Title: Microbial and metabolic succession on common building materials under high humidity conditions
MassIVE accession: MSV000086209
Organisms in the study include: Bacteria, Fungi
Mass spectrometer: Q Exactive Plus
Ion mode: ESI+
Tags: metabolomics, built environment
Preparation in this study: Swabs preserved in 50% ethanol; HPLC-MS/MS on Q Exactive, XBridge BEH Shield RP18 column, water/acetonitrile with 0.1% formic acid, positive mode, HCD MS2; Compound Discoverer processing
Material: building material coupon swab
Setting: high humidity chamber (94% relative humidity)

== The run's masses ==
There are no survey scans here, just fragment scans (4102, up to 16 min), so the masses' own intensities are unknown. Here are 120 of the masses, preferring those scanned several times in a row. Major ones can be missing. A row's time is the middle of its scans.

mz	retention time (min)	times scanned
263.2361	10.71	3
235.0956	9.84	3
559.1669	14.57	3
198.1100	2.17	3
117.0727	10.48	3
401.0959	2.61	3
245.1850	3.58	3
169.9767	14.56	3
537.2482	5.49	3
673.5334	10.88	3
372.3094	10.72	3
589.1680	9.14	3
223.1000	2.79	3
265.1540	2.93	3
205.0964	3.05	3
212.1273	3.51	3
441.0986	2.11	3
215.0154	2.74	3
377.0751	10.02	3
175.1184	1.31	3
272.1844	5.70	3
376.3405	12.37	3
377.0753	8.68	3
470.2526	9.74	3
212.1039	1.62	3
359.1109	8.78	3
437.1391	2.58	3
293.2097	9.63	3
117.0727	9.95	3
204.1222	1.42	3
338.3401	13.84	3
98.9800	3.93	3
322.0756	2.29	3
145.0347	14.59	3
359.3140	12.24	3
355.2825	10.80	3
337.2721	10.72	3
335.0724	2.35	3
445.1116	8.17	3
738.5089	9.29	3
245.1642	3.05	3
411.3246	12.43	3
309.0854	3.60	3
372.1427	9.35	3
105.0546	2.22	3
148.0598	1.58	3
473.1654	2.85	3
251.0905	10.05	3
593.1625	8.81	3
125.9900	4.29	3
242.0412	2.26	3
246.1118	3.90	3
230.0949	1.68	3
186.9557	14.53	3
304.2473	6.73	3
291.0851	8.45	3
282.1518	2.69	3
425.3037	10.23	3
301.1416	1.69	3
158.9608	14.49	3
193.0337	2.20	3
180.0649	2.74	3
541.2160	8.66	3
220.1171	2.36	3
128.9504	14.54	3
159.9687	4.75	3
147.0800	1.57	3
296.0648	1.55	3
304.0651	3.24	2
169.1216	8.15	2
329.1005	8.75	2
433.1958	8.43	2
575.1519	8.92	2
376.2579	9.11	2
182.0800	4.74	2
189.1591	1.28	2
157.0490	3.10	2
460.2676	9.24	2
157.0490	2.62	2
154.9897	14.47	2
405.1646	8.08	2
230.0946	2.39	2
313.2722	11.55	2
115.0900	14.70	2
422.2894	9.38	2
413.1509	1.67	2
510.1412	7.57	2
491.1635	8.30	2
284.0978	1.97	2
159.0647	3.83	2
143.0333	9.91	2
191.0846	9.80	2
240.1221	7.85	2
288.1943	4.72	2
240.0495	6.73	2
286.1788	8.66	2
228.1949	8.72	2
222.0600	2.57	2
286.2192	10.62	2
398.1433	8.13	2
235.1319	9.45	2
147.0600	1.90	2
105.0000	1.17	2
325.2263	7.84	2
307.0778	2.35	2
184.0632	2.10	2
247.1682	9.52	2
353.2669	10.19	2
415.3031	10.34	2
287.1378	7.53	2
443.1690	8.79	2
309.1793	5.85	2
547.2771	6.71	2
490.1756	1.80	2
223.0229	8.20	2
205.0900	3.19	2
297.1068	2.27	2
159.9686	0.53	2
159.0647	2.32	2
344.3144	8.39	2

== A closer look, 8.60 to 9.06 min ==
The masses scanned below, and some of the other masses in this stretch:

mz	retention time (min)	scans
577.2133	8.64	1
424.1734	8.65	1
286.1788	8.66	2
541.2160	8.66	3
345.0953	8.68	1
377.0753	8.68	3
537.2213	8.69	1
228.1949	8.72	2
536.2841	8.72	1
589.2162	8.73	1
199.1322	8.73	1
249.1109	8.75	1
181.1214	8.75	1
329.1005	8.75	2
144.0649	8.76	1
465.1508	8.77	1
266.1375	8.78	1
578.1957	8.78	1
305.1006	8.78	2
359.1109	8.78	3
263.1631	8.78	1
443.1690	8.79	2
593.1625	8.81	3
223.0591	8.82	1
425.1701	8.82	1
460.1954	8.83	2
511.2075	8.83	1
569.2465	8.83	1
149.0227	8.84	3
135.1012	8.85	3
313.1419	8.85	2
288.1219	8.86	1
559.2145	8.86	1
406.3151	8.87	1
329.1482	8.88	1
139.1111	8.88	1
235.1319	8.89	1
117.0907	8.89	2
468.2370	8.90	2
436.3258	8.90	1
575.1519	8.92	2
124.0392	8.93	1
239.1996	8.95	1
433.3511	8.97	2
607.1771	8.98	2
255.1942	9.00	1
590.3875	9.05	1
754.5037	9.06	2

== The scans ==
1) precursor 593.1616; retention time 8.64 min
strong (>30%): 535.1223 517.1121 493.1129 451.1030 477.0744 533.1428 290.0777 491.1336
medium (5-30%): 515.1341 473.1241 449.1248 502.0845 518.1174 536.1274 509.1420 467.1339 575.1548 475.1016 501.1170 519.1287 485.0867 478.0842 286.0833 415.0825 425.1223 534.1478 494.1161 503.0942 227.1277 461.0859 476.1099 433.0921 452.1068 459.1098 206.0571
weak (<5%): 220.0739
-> Ion C31H29O12+, likely [M+H]+ of C31H28O12; structure open. Estimated probability 0.99.
Peaks: 227.1277 C12H19O4+; 290.0777 C15H14O6+•; 415.0825 C24H15O7+ (loss of C7H14O5); 425.1223 C23H21O8+ (loss of C8H8O4); 433.0921 C24H17O8+ (loss of C7H12O4); 451.1030 C24H19O9+ (loss of C7H10O3); 461.0859 C25H17O9+ (loss of C6H12O3); 467.1339 C25H23O9+ (loss of C6H6O3); 473.1241 C27H21O8+ (loss of C4H8O4); 475.1016 C26H19O9+ (loss of C5H10O3); 491.1336 C27H23O9+ (loss of C4H6O3); 493.1129 C26H21O10+ (loss of C5H8O2); 501.1170 C28H21O9+ (loss of C3H8O3); 503.0942 C27H19O10+ (loss of C4H10O2); 509.1420 C27H25O10+ (loss of C4H4O2); 515.1341 C29H23O9+ (loss of C2H6O3); 517.1121 C28H21O10+ (loss of C3H8O2); 519.1287 C28H23O10+ (loss of C3H6O2); 533.1428 C29H25O10+ (loss of C2H4O2); 535.1223 C28H23O11+ (loss of C3H6O); 575.1548 C31H27O11+ (loss of H2O)
Chance of each structure for C31H28O12 [M+H]+: 43% aurasperone C, COc1cc(OC)c2c(O)c3c(c(-c4c(O)cc5cc6c(c(O)c5c4OC)C(=O)CC(C)(O)O6)c2c1)OC(C)(O)CC3=O; 57% something else

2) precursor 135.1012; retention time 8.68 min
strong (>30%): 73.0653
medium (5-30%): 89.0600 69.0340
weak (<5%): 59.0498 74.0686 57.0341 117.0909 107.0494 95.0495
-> [M+H]+ of C6H14O3, probably 2-(2-Ethoxyethoxy)ethanol, CCOCCOCCO. Estimated probability 0.80.
Peaks: 69.0340 C4H5O+; 73.0653 C4H9O+ from *CCOCC; 89.0600 C4H9O2+ (loss of C2H6O)
Chance of each structure for C6H14O3 [M+H]+: 80% 2-(2-Ethoxyethoxy)ethanol, CCOCCOCCO; 20% something else

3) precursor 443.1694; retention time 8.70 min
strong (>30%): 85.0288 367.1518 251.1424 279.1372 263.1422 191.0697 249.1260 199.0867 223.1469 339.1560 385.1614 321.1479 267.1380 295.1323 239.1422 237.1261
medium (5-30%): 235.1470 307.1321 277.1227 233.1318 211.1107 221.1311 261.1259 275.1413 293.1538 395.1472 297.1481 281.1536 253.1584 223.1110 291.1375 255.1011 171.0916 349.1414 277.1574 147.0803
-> Likely berkeleyacetal C, CC1OC2OC(=O)C3(C)CC4C5(CO5)C5=CC(=O)OC(C)(C)C5=CC(=O)C4(C)C(C1=O)C23 or a close isomer (C24H26O8, [M+H]+). Estimated probability 0.76. Likely class: Furopyrans.
Peaks: 85.0288 C4H5O2+; 147.0803 C10H11O+; 191.0697 C11H11O3+; 211.1107 C15H15O+; 221.1311 C17H17+; 223.1110 C16H15O+; 223.1469 C17H19+; 233.1318 C18H17+; 235.1470 C18H19+; 237.1261 C17H17O+; 239.1422 C17H19O+; 249.1260 C18H17O+ (loss of C6H10O7); 251.1424 C18H19O+ (loss of C6H8O7); 253.1584 C18H21O+ (loss of C6H6O7); 255.1011 C16H15O3+ (loss of C8H12O5); 261.1259 C19H17O+ (loss of C5H10O7); 263.1422 C19H19O+ (loss of C5H8O7); 267.1380 C18H19O2+ (loss of C6H8O6); 277.1227 C19H17O2+ (loss of C5H10O6); 277.1574 C20H21O+ (loss of C4H6O7); 279.1372 C19H19O2+ (loss of C5H8O6); 281.1536 C19H21O2+ (loss of C5H6O6); 291.1375 C20H19O2+ (loss of C4H8O6); 293.1538 C20H21O2+ (loss of C4H6O6); 295.1323 C19H19O3+ (loss of C5H8O5); 297.1481 C19H21O3+ (loss of C5H6O5); 307.1321 C20H19O3+ (loss of C4H8O5); 321.1479 C21H21O3+ (loss of C3H6O5); 349.1414 C22H21O4+ (loss of C2H6O4); 367.1518 C22H23O5+ (loss of C2H4O3); 395.1472 C23H23O6+ (loss of CH4O2)
Chance of each structure for C24H26O8 [M+H]+: 44% berkeleyacetal C, CC1OC2OC(=O)C3(C)CC4C5(CO5)C5=CC(=O)OC(C)(C)C5=CC(=O)C4(C)C(C1=O)C23; 56% something else

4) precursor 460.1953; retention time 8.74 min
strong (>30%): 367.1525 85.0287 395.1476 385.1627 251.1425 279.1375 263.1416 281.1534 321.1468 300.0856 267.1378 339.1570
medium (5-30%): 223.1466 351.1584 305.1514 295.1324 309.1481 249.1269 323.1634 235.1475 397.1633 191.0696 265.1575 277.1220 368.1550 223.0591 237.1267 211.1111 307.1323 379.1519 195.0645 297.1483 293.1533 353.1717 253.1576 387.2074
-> Elutes with scan 3, and the two masses fit one molecule, C24H26O8, as [M+H]+ there and [M+NH4]+ here. Without that clue: Likely calcium adduct ion: CaC18H34N3O8+. Estimated probability 0.59.

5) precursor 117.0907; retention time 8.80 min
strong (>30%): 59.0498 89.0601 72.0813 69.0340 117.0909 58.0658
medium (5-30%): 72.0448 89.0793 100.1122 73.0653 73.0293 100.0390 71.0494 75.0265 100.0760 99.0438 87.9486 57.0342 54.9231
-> The ion is C6H13O2+. Estimated probability 0.97.
Peaks: 57.0342 C3H5O+ (loss of C3H8O); 59.0498 C3H7O+ (loss of C3H6O); 69.0340 C4H5O+; 71.0494 C4H7O+ (loss of C2H6O); 73.0293 C3H5O2+ (loss of C3H8); 73.0653 C4H9O+ (loss of C2H4O); 89.0601 C4H9O2+ (loss of C2H4); 117.0909 precursor

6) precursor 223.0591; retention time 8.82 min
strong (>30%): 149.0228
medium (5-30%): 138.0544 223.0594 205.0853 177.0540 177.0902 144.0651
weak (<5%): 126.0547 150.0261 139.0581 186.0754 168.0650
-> Ion C11H11O5+, likely [M+H]+ of C11H10O5; structure open. A better scan would help confirm this. Estimated probability 0.88.
Peaks: 149.0228 C8H5O3+ (loss of C3H6O2); 177.0540 C10H9O3+ (loss of CH2O2); 223.0594 precursor
Chance of each structure for C11H10O5 [M+H]+: 4% ethyl 2-(1,3-benzodioxol-5-yl)-2-oxoacetate, CCOC(=O)C(=O)c1ccc2c(c1)OCO2; 4% 2-(2-oxopropoxycarbonyl)benzoic acid, CC(=O)COC(=O)c1ccccc1C(=O)O; 3% 2-(oxiran-2-ylmethoxycarbonyl)benzoic acid, O=C(O)c1ccccc1C(=O)OCC1CO1; 89% something else

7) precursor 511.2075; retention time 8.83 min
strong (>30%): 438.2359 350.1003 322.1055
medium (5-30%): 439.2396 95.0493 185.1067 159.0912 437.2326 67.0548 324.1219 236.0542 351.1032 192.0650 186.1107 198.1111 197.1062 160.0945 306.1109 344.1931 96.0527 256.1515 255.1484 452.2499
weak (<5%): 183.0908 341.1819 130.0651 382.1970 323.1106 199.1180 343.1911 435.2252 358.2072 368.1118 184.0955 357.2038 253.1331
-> Small ions: 159.0912 C10H11N2+, 95.0493 C6H7O+, 67.0548 C5H7+. Often a marker: 159.0912 (tryptophan immonium); isomers are possible.

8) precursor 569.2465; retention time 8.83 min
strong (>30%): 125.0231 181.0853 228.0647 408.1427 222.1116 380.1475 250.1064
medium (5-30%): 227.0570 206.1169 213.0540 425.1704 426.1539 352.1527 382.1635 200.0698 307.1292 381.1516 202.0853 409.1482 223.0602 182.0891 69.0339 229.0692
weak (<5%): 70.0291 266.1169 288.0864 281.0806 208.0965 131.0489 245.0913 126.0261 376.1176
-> Formula candidates: C30H37N2O9+ 0.18. Small ions: 125.0231 C6H5O3+, 69.0339 C4H5O+.

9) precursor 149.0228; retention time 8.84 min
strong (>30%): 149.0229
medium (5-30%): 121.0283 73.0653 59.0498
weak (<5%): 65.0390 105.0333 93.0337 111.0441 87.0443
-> The ion is C8H5O3+. Estimated probability 1.00.
Peaks: 65.0390 C5H5+ (loss of C3O3); 93.0337 C6H5O+ (loss of C2O2); 105.0333 C7H5O+ (loss of CO2); 121.0283 C7H5O2+ (loss of CO); 149.0229 precursor

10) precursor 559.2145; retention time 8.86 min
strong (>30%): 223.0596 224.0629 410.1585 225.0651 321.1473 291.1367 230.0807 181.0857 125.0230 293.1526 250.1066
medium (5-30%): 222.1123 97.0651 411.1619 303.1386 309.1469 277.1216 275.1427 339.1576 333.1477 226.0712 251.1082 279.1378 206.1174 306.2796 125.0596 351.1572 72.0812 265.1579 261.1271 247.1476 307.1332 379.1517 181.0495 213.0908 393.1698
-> Small ions: 125.0596 C7H9O2+, 97.0651 C6H9O+, 72.0812 C4H10N+.

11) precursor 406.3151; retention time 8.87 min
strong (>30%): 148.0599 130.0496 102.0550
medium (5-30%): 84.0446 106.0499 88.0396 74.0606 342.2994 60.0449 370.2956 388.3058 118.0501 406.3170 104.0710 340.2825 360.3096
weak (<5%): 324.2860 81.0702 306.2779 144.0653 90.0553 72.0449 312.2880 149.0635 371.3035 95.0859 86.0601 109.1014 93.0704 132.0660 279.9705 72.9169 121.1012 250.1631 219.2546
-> Ion C21H44NO6+, likely [M+H]+ of C21H43NO6; structure open. Estimated probability 0.98.
Peaks: 60.0449 C2H6NO+; 74.0606 C3H8NO+; 81.0702 C6H9+; 84.0446 C4H6NO+; 88.0396 C3H6NO2+; 102.0550 C4H8NO2+; 104.0710 C4H10NO2+; 106.0499 C3H8NO3+; 118.0501 C4H8NO3+; 130.0496 C5H8NO3+; 148.0599 C5H10NO4+; 306.2779 C20H36NO+; 342.2994 C20H40NO3+ (loss of CH2O2 + H2O); 360.3096 C20H42NO4+ (loss of CH2O2); 370.2956 C21H40NO4+ (loss of 2 H2O); 388.3058 C21H42NO5+ (loss of H2O); 406.3170 precursor

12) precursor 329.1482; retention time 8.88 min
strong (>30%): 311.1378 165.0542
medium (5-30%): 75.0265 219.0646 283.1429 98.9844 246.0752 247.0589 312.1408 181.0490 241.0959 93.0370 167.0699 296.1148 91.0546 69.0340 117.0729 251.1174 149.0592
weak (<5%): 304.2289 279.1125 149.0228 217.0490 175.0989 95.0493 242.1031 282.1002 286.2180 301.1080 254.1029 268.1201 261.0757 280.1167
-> Ion C18H21N2O4+, likely [M+H]+ of C18H20N2O4; structure open. Estimated probability 0.83.
Peaks: 69.0340 C4H5O+; 91.0546 C7H7+; 149.0228 C8H5O3+ (loss of C10H16N2O); 149.0592 C9H9O2+ (loss of C9H12N2O2); 165.0542 C9H9O3+ (loss of C9H12N2O); 167.0699 C9H11O3+ (loss of C9H10N2O); 181.0490 C9H9O4+ (loss of C9H12N2); 217.0490 C12H9O4+ (loss of C6H12N2); 219.0646 C12H11O4+ (loss of C6H10N2); 241.0959 C14H13N2O2+ (loss of C4H8O2); 246.0752 C13H12NO4+ (loss of C5H9N); 251.1174 C16H15N2O+ (loss of C2H6O3); 279.1125 C17H15N2O2+; 283.1429 C17H19N2O2+ (loss of CH2O2); 311.1378 C18H19N2O3+ (loss of H2O)

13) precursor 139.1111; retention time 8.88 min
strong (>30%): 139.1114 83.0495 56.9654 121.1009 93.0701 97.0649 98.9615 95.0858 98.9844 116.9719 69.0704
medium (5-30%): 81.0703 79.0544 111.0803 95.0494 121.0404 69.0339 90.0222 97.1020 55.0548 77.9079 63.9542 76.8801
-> The ion is C9H15O+. Estimated probability 1.00.
Peaks: 55.0548 C4H7+ (loss of C5H8O); 69.0339 C4H5O+ (loss of C5H10); 69.0704 C5H9+ (loss of C4H6O); 79.0544 C6H7+ (loss of C3H8O); 81.0703 C6H9+ (loss of C3H6O); 83.0495 C5H7O+ (loss of C4H8); 93.0701 C7H9+ (loss of C2H6O); 95.0494 C6H7O+ (loss of C3H8); 95.0858 C7H11+ (loss of C2H4O); 97.0649 C6H9O+ (loss of C3H6); 97.1020 C7H13+ (loss of C2H2O); 111.0803 C7H11O+ (loss of C2H4); 121.1009 C9H13+ (loss of H2O); 139.1114 precursor

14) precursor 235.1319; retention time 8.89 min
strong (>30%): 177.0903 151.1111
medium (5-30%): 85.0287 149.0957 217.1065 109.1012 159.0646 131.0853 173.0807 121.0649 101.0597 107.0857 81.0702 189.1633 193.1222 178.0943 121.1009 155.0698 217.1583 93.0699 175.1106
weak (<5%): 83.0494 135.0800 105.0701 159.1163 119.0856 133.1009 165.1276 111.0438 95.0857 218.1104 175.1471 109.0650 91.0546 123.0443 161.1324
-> Ion C14H19O3+, likely [M+H]+ of C14H18O3; structure open. Estimated probability 0.92.
Peaks: 81.0702 C6H9+ (loss of C8H10O3); 85.0287 C4H5O2+ (loss of C10H14O); 93.0699 C7H9+ (loss of C7H10O3); 101.0597 C5H9O2+ (loss of C9H10O); 107.0857 C8H11+ (loss of C6H8O3); 109.1012 C8H13+ (loss of C6H6O3); 121.0649 C8H9O+ (loss of C6H10O2); 121.1009 C9H13+ (loss of C5H6O3); 131.0853 C10H11+ (loss of C4H8O3); 149.0957 C10H13O+ (loss of C4H6O2); 151.1111 C10H15O+ (loss of C4H4O2); 155.0698 C8H11O3+ (loss of C6H8); 175.1106 C12H15O+ (loss of C2H4O2); 177.0903 C11H13O2+ (loss of C3H6O); 193.1222 C12H17O2+ (loss of C2H2O)

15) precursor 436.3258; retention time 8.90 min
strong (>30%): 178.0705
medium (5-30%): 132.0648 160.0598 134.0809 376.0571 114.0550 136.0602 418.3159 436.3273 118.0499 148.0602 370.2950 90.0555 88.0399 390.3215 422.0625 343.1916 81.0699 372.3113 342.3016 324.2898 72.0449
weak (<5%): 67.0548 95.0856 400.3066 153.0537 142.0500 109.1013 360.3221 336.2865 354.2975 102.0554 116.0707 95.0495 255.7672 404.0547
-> Ion formula probably C22H46NO7+. Estimated probability 0.59.
Peaks: 67.0548 C5H7+; 72.0449 C3H6NO+; 81.0699 C6H9+; 88.0399 C3H6NO2+; 90.0555 C3H8NO2+; 95.0856 C7H11+; 114.0550 C5H8NO2+; 118.0499 C4H8NO3+; 132.0648 C5H10NO3+; 134.0809 C5H12NO3+; 136.0602 C4H10NO4+; 148.0602 C5H10NO4+; 160.0598 C6H10NO4+; 178.0705 C6H12NO5+; 324.2898 C20H38NO2+; 370.2950 C21H40NO4+; 372.3113 C21H42NO4+ (loss of CH2O2 + H2O); 390.3215 C21H44NO5+ (loss of CH2O2); 400.3066 C22H42NO5+ (loss of 2 H2O); 418.3159 C22H44NO6+ (loss of H2O); 436.3273 precursor

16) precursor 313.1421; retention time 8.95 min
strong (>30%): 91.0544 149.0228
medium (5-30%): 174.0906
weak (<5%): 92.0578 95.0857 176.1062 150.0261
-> [M+H]+ of C19H20O4: Benzyl butyl phthalate, CCCCOC(=O)c1ccccc1C(=O)OCc1ccccc1, or an isomer much like it. Estimated probability 0.98.
Peaks: 91.0544 C7H7+; 149.0228 C8H5O3+ (loss of C11H16O)
Chance of each structure for C19H20O4 [M+H]+: 43% Benzyl butyl phthalate, CCCCOC(=O)c1ccccc1C(=O)OCc1ccccc1; 57% something else

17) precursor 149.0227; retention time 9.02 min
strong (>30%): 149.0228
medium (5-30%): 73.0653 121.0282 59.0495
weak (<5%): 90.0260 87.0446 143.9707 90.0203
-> The ion is C8H5O3+. A better scan would help confirm this.

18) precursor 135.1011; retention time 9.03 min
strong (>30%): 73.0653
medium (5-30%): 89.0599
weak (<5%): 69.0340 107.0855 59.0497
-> [M+H]+ of C6H14O3, probably 2-(2-Ethoxyethoxy)ethanol, CCOCCOCCO. Estimated probability 0.80.
Peaks: 69.0340 C4H5O+; 73.0653 C4H9O+ from *CCOCC; 89.0599 C4H9O2+ (loss of C2H6O)
Chance of each structure for C6H14O3 [M+H]+: 80% 2-(2-Ethoxyethoxy)ethanol, CCOCCOCCO; 20% something else

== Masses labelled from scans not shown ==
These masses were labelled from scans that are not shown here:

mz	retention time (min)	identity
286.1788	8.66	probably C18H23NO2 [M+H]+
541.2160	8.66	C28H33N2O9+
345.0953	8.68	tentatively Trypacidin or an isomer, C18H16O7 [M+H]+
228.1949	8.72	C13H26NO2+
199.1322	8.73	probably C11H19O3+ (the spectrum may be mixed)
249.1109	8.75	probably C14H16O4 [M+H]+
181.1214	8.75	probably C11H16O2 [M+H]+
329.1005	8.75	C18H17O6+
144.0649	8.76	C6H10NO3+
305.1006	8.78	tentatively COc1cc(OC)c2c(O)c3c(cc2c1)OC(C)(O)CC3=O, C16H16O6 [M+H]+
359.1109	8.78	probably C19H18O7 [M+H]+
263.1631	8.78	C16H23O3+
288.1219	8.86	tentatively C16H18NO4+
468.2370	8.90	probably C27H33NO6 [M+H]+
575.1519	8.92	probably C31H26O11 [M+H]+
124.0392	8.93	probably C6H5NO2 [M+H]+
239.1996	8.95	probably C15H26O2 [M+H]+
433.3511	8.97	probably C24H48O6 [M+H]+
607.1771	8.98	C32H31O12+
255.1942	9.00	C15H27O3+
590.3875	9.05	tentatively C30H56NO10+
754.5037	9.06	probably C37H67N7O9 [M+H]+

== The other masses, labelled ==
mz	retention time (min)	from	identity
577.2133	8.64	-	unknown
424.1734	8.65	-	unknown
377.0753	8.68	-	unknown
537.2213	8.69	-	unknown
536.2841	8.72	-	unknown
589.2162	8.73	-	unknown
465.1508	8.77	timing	probably [M+Na]+ of the molecule that gives 443.1690 (likely berkeleyacetal C or an isomer)
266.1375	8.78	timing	probably [M+NH4]+ of the molecule that gives 249.1109 (C14H16O4)
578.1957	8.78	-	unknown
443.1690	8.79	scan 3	likely berkeleyacetal C or an isomer, C24H26O8 [M+H]+
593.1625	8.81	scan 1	probably C31H28O12 [M+H]+
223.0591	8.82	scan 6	probably C11H10O5 [M+H]+
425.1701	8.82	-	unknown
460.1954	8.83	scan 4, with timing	probably [M+NH4]+ of the molecule that gives 443.1690 (likely berkeleyacetal C or an isomer)
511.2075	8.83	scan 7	unknown
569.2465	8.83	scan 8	unknown
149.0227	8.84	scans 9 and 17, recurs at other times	C8H5O3+ (perhaps background, or a peak's tail)
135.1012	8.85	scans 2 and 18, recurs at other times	likely 2-(2-Ethoxyethoxy)ethanol, C6H14O3 [M+H]+, usually a lab contaminant (perhaps background, or a peak's tail)
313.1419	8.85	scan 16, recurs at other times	Benzyl butyl phthalate or an isomer, C19H20O4 [M+H]+, usually a lab contaminant (perhaps background, or a peak's tail)
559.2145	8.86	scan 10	unknown
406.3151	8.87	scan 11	probably C21H43NO6 [M+H]+
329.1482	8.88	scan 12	probably C18H20N2O4 [M+H]+
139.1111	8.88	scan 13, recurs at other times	C9H15O+ (perhaps background, or a peak's tail)
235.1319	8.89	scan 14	probably C14H18O3 [M+H]+
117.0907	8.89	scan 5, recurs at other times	C6H13O2+ (perhaps background, or a peak's tail)
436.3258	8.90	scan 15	tentatively C22H46NO7+

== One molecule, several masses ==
- At 8.75 min, 2 masses probably come from one molecule, C14H16O4: 249.1109 [M+H]+ and 266.1375 [M+NH4]+.
- At 8.79 min, 3 masses probably come from one molecule, likely berkeleyacetal C or an isomer (C24H26O8): 443.1690 [M+H]+, 465.1508 [M+Na]+ and 460.1954 [M+NH4]+.